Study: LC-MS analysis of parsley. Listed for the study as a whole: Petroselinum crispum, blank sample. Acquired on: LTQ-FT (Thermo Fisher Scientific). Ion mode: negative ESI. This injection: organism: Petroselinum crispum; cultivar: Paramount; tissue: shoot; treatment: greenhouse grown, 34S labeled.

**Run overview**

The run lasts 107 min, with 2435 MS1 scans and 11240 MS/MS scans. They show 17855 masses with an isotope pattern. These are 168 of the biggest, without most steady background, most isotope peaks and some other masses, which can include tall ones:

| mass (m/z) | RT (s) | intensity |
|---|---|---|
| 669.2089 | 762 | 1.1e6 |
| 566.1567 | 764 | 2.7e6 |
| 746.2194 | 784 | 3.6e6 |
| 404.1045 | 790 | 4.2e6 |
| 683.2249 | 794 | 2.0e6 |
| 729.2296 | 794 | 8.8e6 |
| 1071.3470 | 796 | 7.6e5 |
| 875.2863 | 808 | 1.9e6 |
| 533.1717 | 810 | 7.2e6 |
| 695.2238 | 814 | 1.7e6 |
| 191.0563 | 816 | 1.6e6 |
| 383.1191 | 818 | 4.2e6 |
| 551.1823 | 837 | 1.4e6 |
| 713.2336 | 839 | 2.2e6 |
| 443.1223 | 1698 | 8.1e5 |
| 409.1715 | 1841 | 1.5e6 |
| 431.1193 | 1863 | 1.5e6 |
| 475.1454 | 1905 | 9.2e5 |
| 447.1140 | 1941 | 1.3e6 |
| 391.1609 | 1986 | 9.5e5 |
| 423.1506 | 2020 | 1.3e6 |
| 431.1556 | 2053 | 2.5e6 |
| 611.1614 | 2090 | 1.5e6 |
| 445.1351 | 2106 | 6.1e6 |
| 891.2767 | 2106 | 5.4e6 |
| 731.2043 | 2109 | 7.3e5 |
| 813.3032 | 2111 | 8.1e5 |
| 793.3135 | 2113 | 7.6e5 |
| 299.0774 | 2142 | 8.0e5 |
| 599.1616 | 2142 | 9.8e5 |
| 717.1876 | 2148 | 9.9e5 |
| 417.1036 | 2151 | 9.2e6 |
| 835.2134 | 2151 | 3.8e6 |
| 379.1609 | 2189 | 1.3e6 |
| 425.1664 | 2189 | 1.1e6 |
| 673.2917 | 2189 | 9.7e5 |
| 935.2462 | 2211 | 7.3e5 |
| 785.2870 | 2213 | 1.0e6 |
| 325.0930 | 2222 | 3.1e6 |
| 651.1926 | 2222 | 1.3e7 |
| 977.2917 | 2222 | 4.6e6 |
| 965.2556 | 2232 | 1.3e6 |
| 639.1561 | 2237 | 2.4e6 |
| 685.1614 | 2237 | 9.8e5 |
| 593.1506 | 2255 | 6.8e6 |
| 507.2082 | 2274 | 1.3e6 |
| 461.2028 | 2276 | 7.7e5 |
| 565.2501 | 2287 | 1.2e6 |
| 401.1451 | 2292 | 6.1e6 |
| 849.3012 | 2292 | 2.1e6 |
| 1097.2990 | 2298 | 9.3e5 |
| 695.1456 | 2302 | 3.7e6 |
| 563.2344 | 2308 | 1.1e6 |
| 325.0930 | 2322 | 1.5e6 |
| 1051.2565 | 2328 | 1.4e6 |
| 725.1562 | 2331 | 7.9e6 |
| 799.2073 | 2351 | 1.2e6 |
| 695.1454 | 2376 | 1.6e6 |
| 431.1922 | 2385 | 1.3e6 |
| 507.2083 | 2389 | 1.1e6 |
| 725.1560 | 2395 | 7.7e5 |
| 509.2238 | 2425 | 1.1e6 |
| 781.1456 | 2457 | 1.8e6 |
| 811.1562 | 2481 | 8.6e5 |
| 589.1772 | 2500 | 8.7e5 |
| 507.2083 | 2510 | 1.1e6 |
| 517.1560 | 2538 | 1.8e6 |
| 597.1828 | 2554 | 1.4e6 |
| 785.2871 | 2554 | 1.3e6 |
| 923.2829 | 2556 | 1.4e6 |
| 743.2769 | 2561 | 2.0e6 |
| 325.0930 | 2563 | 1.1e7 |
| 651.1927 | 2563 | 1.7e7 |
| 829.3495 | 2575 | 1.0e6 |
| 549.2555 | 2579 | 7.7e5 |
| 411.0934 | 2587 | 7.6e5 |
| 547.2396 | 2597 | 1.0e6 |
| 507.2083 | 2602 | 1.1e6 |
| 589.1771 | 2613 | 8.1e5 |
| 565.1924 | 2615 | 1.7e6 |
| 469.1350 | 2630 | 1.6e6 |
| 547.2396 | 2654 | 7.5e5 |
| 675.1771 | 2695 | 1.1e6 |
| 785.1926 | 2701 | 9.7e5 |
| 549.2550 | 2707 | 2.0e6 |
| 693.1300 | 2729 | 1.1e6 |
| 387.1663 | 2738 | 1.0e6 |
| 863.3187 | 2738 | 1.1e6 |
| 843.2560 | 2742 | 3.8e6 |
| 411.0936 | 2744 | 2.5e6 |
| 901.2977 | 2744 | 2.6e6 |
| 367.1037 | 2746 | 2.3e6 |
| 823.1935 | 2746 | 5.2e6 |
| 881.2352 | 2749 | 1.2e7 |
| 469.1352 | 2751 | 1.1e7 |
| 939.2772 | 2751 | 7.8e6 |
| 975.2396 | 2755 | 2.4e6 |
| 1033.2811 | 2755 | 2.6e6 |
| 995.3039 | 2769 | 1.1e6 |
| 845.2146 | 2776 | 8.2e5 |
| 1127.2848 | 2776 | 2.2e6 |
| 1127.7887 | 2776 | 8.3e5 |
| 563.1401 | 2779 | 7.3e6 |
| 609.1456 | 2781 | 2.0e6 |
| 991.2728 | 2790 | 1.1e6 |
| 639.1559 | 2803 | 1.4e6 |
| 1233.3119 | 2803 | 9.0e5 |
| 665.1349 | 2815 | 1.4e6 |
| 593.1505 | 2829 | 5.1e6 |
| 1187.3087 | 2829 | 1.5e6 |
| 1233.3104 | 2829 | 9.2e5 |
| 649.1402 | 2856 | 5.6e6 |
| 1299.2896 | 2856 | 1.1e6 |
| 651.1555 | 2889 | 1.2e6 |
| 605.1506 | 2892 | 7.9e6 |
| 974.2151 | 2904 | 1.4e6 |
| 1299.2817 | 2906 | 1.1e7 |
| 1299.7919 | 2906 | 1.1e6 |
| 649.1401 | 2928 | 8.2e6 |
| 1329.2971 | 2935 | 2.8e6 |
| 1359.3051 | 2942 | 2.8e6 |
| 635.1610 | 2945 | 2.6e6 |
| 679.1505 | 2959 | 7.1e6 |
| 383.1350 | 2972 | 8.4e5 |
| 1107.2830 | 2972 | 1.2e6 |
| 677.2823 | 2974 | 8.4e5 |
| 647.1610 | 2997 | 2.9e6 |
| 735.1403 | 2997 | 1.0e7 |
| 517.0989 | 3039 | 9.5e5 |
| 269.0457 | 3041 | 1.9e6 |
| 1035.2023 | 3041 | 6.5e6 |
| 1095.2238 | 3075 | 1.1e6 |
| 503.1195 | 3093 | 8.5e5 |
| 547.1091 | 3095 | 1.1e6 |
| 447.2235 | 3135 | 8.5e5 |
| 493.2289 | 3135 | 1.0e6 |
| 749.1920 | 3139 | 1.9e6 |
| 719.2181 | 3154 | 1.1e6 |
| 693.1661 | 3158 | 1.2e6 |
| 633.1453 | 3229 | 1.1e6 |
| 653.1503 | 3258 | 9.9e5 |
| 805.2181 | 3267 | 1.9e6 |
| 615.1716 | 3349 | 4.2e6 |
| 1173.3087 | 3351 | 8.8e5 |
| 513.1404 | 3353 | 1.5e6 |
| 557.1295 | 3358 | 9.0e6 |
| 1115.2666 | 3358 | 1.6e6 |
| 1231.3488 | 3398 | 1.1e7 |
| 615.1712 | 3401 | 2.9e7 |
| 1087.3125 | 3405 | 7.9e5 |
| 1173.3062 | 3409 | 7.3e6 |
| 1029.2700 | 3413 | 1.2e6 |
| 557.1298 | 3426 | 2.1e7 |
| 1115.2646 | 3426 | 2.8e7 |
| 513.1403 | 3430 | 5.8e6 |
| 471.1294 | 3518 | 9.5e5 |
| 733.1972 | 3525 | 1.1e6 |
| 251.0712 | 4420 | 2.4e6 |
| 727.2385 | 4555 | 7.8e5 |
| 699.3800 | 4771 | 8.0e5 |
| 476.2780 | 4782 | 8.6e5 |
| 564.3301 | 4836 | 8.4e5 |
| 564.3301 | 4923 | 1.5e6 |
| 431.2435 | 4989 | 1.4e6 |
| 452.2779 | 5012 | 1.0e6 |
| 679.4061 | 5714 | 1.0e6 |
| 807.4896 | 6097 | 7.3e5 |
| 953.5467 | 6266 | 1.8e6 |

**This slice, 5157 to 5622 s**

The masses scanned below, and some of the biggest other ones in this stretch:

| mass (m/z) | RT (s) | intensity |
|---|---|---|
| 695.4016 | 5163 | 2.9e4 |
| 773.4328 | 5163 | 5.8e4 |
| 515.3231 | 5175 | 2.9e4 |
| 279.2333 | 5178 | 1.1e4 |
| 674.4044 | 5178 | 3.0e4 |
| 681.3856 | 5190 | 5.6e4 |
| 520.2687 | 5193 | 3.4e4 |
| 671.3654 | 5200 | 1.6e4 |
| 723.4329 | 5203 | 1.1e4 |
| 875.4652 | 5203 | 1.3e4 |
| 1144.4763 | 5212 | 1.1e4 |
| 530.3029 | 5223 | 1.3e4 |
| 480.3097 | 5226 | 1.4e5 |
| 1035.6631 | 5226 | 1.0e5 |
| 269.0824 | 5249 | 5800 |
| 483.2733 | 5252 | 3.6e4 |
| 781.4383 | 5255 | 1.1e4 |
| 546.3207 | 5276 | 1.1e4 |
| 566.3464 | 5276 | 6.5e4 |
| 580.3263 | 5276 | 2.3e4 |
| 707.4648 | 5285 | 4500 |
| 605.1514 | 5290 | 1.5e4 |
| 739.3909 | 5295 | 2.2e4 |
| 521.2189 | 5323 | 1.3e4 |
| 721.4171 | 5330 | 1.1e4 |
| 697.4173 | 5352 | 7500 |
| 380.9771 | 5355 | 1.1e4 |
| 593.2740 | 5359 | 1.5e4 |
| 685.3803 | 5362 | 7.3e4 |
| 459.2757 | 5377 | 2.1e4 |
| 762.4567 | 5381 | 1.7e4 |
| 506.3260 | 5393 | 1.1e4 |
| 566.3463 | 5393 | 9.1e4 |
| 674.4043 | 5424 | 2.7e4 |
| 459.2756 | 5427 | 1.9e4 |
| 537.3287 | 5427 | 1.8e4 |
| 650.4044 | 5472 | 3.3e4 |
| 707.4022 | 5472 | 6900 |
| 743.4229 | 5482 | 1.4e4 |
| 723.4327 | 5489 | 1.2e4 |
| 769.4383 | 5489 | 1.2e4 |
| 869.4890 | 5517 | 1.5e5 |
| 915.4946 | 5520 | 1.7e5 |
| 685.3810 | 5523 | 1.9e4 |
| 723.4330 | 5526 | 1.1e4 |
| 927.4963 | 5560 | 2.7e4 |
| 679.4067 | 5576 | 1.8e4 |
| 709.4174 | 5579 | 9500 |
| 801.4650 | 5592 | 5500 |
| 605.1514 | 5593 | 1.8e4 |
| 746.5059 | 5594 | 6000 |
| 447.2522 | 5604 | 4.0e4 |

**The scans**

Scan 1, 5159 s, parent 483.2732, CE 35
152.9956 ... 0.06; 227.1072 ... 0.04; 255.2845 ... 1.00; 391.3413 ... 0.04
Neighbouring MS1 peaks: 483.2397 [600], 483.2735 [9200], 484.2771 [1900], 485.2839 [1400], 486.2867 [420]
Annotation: Ion formula probably C22H44O9P-. Much of the strong signal is not assigned to this ion.

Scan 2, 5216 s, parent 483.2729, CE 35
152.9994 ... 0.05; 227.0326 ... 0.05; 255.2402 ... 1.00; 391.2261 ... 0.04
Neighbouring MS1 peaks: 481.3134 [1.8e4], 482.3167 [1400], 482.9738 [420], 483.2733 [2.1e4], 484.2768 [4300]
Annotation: The ion is C22H44O9P-. Much of the strong signal is not assigned to this ion.

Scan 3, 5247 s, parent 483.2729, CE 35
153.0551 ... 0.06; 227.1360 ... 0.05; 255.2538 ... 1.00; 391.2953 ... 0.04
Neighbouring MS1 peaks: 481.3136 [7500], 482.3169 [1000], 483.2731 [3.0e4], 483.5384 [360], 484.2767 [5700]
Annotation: Ion formula probably C22H44O9P-. A better scan would help confirm this. Much of the strong signal is not assigned to this ion.

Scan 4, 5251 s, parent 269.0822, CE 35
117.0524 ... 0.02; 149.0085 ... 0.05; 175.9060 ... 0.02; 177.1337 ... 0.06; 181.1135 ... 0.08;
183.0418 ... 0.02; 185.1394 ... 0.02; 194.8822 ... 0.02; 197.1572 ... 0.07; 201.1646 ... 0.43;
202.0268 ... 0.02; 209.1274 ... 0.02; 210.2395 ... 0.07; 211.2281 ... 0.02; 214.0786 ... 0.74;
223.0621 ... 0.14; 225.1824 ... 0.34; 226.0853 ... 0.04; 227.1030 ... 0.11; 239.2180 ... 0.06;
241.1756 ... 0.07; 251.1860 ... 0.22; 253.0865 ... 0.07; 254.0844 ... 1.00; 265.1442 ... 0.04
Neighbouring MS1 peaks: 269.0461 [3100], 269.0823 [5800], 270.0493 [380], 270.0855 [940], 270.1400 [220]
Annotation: Ion formula probably C16H13O4-. A better scan would help confirm this. Much of the strong signal is not assigned to this ion.

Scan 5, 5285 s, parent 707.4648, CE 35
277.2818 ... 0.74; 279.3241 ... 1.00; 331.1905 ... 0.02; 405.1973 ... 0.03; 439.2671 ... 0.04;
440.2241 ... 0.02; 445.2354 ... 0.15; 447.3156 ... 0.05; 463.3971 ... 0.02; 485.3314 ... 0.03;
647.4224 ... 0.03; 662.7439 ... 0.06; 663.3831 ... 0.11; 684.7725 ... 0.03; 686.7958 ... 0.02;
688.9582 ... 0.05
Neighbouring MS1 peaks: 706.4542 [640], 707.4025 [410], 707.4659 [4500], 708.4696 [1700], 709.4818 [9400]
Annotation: Ion formula probably C38H69NaO8P-. This ion alone may not settle the call. Much of the strong signal is not assigned to this ion.

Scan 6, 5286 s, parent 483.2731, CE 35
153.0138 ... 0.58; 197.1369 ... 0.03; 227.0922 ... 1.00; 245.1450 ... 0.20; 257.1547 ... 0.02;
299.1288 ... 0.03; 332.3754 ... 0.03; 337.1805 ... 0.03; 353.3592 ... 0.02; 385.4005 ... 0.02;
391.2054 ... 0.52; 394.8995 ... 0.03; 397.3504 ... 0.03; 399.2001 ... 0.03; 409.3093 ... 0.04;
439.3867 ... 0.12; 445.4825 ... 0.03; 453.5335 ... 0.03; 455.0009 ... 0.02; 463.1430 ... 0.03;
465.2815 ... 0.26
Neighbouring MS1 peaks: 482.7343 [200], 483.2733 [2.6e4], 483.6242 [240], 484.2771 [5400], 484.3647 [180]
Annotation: Ion formula probably C22H44O9P-. A better scan would help confirm this. Much of the strong signal is not assigned to this ion.

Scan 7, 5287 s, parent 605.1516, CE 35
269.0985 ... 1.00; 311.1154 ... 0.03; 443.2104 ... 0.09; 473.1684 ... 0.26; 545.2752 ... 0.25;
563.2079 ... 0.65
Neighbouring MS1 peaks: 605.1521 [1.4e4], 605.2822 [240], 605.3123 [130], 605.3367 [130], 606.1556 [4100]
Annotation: Ion formula probably C28H29O15-. A better scan would help confirm this. Much of the strong signal is not assigned to this ion.

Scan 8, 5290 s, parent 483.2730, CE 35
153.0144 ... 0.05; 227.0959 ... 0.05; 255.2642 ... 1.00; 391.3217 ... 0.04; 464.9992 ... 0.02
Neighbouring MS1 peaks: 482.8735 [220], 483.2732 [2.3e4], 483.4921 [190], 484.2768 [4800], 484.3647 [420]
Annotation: Ion formula probably C22H44O9P-. A better scan would help confirm this. Much of the strong signal is not assigned to this ion.

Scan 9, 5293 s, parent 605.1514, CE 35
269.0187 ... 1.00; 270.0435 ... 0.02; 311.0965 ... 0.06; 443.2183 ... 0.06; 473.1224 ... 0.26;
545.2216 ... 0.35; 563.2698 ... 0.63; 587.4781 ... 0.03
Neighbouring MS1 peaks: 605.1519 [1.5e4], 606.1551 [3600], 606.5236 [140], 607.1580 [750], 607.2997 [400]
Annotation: Ion formula probably C28H29O15-. A better scan would help confirm this. Much of the strong signal is not assigned to this ion.

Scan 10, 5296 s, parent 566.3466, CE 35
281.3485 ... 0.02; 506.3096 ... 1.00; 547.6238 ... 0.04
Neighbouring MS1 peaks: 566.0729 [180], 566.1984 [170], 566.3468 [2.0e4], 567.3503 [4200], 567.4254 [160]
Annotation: Ion formula probably C27H53NO9P-. A better scan would help confirm this. Much of the strong signal is not assigned to this ion.

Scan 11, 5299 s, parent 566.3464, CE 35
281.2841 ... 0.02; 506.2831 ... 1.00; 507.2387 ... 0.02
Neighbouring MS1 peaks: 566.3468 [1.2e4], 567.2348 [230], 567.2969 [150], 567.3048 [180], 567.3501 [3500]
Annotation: Ion formula probably C27H53NO9P-. Much of the strong signal is not assigned to this ion.

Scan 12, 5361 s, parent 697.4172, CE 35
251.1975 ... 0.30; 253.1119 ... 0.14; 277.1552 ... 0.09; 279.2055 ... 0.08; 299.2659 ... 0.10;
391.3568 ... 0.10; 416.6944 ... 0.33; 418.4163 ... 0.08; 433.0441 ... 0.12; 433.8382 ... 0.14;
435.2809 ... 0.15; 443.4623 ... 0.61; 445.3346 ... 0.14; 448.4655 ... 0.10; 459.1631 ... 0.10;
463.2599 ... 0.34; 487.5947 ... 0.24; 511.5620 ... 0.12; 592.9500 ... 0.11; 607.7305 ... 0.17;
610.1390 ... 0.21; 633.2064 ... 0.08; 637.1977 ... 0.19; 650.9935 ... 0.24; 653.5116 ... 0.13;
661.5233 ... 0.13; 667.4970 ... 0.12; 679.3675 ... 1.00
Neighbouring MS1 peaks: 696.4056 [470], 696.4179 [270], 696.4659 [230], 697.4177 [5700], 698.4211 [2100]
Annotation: Ion formula probably C37H61O12-. Much of the strong signal is not assigned to this ion.

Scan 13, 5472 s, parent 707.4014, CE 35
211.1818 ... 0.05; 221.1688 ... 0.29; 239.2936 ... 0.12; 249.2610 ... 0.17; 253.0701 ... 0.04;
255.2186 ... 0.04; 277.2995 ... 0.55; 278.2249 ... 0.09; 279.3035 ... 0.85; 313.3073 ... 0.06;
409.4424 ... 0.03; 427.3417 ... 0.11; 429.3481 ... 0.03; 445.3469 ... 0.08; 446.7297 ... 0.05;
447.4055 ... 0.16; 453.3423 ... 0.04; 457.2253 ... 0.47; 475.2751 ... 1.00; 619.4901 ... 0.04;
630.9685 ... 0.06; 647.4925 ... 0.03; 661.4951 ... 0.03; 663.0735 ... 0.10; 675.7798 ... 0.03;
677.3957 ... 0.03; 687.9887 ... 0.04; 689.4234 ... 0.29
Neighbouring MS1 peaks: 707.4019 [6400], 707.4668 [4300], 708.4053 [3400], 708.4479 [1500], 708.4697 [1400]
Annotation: Ion formula probably C38H59O12-.

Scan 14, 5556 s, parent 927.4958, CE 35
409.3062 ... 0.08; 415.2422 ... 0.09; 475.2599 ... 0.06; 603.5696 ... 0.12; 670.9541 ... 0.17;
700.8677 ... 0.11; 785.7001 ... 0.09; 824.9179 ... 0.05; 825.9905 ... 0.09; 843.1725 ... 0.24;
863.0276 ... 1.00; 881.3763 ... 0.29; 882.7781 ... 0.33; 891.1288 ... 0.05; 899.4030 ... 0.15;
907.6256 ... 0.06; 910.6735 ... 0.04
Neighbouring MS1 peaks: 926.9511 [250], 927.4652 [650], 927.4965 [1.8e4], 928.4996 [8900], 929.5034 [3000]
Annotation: Ion formula probably C47H75O18-. A better scan would help confirm this. Much of the strong signal is not assigned to this ion.

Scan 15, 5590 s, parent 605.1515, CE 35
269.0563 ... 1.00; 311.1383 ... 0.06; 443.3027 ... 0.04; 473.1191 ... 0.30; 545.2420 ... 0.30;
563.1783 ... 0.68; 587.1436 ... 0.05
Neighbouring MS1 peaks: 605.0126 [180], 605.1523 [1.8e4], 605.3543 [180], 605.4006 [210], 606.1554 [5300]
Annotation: Ion formula probably C28H29O15-. A better scan would help confirm this. Much of the strong signal is not assigned to this ion.

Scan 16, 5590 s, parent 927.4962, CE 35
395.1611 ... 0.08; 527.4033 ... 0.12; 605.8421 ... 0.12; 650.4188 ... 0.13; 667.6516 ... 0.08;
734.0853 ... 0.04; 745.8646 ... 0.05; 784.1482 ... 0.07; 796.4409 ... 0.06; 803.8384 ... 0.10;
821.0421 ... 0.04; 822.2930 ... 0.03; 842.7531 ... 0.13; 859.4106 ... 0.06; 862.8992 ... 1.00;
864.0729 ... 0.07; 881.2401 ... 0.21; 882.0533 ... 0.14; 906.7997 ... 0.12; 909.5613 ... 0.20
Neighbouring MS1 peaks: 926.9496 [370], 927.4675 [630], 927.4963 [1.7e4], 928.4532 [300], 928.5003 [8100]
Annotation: Ion formula probably C47H75O18-. A better scan would help confirm this. Much of the strong signal is not assigned to this ion.

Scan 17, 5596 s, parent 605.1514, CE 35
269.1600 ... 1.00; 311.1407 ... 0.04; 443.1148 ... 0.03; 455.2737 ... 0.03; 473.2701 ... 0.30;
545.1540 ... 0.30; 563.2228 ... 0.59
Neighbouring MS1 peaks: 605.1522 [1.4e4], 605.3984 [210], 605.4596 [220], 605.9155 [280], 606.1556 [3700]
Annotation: The ion is C28H29O15-. A better scan would help confirm this.

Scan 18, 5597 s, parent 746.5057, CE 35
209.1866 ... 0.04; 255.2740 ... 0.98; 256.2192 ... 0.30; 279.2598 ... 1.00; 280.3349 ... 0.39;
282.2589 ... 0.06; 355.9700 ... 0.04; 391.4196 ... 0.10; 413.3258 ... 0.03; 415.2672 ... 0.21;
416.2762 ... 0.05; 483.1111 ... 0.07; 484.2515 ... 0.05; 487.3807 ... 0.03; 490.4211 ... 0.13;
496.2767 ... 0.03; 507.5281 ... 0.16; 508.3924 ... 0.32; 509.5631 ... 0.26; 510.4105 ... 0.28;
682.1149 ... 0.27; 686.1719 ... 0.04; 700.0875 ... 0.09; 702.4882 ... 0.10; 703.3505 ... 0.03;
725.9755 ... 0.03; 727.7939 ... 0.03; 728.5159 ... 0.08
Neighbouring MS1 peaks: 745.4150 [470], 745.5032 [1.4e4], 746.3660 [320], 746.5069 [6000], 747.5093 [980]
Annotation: Ion formula probably C40H74O10P-. The selected precursor is its M+1 isotope peak.

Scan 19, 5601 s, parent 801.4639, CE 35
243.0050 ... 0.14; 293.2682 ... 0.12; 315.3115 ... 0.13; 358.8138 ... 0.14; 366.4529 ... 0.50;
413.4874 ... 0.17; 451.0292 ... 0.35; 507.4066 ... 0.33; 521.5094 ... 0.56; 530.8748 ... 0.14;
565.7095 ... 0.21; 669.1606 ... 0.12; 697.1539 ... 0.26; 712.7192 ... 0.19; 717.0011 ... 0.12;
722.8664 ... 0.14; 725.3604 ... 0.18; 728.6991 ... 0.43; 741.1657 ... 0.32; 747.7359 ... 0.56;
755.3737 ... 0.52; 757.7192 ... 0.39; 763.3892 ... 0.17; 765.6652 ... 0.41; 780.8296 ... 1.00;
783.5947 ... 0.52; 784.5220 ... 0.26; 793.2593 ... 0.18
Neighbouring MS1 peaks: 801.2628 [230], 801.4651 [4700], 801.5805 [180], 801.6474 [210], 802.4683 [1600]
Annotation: Ion formula probably C41H69O15-. A better scan would help confirm this. Much of the strong signal is not assigned to this ion.

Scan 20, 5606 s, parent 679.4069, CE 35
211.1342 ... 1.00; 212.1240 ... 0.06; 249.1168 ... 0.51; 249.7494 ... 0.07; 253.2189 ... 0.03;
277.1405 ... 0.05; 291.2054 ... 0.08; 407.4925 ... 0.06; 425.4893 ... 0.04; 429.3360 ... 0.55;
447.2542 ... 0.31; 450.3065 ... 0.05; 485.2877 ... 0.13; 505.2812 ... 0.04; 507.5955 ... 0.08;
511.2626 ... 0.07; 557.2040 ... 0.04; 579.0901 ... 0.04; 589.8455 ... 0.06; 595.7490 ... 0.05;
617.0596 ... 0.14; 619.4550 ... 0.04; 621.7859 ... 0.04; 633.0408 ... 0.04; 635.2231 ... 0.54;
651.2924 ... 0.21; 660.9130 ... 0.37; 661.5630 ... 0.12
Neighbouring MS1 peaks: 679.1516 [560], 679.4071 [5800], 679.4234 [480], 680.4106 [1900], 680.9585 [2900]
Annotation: Ion formula probably C37H59O11-. Much of the strong signal is not assigned to this ion.

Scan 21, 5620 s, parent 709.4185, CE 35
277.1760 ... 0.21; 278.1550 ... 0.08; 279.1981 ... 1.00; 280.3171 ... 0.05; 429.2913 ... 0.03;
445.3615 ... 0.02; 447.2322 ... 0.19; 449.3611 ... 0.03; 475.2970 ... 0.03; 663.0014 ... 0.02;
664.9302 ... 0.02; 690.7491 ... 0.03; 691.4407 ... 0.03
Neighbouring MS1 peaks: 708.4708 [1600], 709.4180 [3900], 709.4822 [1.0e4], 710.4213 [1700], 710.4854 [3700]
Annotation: Candidate ion formulas, none certain: C37H62N2O9P-, score 0.25. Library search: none. The spectrum may be mixed.

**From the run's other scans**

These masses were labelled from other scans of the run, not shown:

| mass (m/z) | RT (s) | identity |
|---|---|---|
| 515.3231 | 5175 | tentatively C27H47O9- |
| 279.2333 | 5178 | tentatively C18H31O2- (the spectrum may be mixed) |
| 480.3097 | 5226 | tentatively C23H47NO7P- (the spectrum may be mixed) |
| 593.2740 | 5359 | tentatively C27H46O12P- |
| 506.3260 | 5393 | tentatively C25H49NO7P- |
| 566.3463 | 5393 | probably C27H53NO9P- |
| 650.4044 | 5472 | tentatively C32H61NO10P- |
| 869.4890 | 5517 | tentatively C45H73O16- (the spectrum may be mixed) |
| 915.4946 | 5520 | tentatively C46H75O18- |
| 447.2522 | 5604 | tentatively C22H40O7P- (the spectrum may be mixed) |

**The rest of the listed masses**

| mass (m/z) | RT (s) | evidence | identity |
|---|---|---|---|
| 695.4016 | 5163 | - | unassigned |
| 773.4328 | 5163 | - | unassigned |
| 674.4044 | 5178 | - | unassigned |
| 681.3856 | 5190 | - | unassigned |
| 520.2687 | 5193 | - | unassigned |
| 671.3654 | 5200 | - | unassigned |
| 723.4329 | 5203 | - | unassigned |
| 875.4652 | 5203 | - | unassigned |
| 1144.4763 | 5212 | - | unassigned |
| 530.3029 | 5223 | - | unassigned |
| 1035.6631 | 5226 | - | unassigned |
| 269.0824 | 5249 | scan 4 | tentatively C16H13O4- (the spectrum may be mixed) |
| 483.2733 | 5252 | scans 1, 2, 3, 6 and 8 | tentatively C22H44O9P- (the spectrum may be mixed) |
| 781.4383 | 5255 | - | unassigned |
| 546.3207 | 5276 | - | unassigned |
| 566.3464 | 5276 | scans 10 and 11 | tentatively C27H53NO9P- (the spectrum may be mixed) |
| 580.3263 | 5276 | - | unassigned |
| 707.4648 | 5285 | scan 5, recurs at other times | tentatively C38H69NaO8P- (the spectrum may be mixed) (perhaps background, or a peak's tail) |
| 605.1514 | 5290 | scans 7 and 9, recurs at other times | tentatively C28H29O15- (the spectrum may be mixed) (perhaps background, or a peak's tail) |
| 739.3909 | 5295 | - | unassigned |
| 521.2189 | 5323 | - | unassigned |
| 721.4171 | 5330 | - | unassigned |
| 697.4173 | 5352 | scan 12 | tentatively C37H61O12- (the spectrum may be mixed) |
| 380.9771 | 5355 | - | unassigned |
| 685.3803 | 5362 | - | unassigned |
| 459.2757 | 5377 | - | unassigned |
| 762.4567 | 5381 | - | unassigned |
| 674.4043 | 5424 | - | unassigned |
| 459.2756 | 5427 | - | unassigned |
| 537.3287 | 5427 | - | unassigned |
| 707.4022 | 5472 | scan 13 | tentatively C38H59O12- |
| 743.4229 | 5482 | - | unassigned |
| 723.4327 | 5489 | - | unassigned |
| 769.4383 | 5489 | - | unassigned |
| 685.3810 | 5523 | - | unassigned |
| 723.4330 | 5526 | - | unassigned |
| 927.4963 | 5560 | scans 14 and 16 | tentatively C47H75O18- (the spectrum may be mixed) |
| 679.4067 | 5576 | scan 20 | tentatively C37H59O11- (the spectrum may be mixed) |
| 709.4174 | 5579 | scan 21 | unassigned |
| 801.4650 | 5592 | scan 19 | tentatively C41H69O15- (the spectrum may be mixed) |
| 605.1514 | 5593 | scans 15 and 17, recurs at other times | tentatively C28H29O15- (the spectrum may be mixed) (perhaps background, or a peak's tail) |
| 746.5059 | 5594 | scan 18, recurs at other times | perhaps an isotope peak of C40H74O10P- (perhaps background, or a peak's tail) |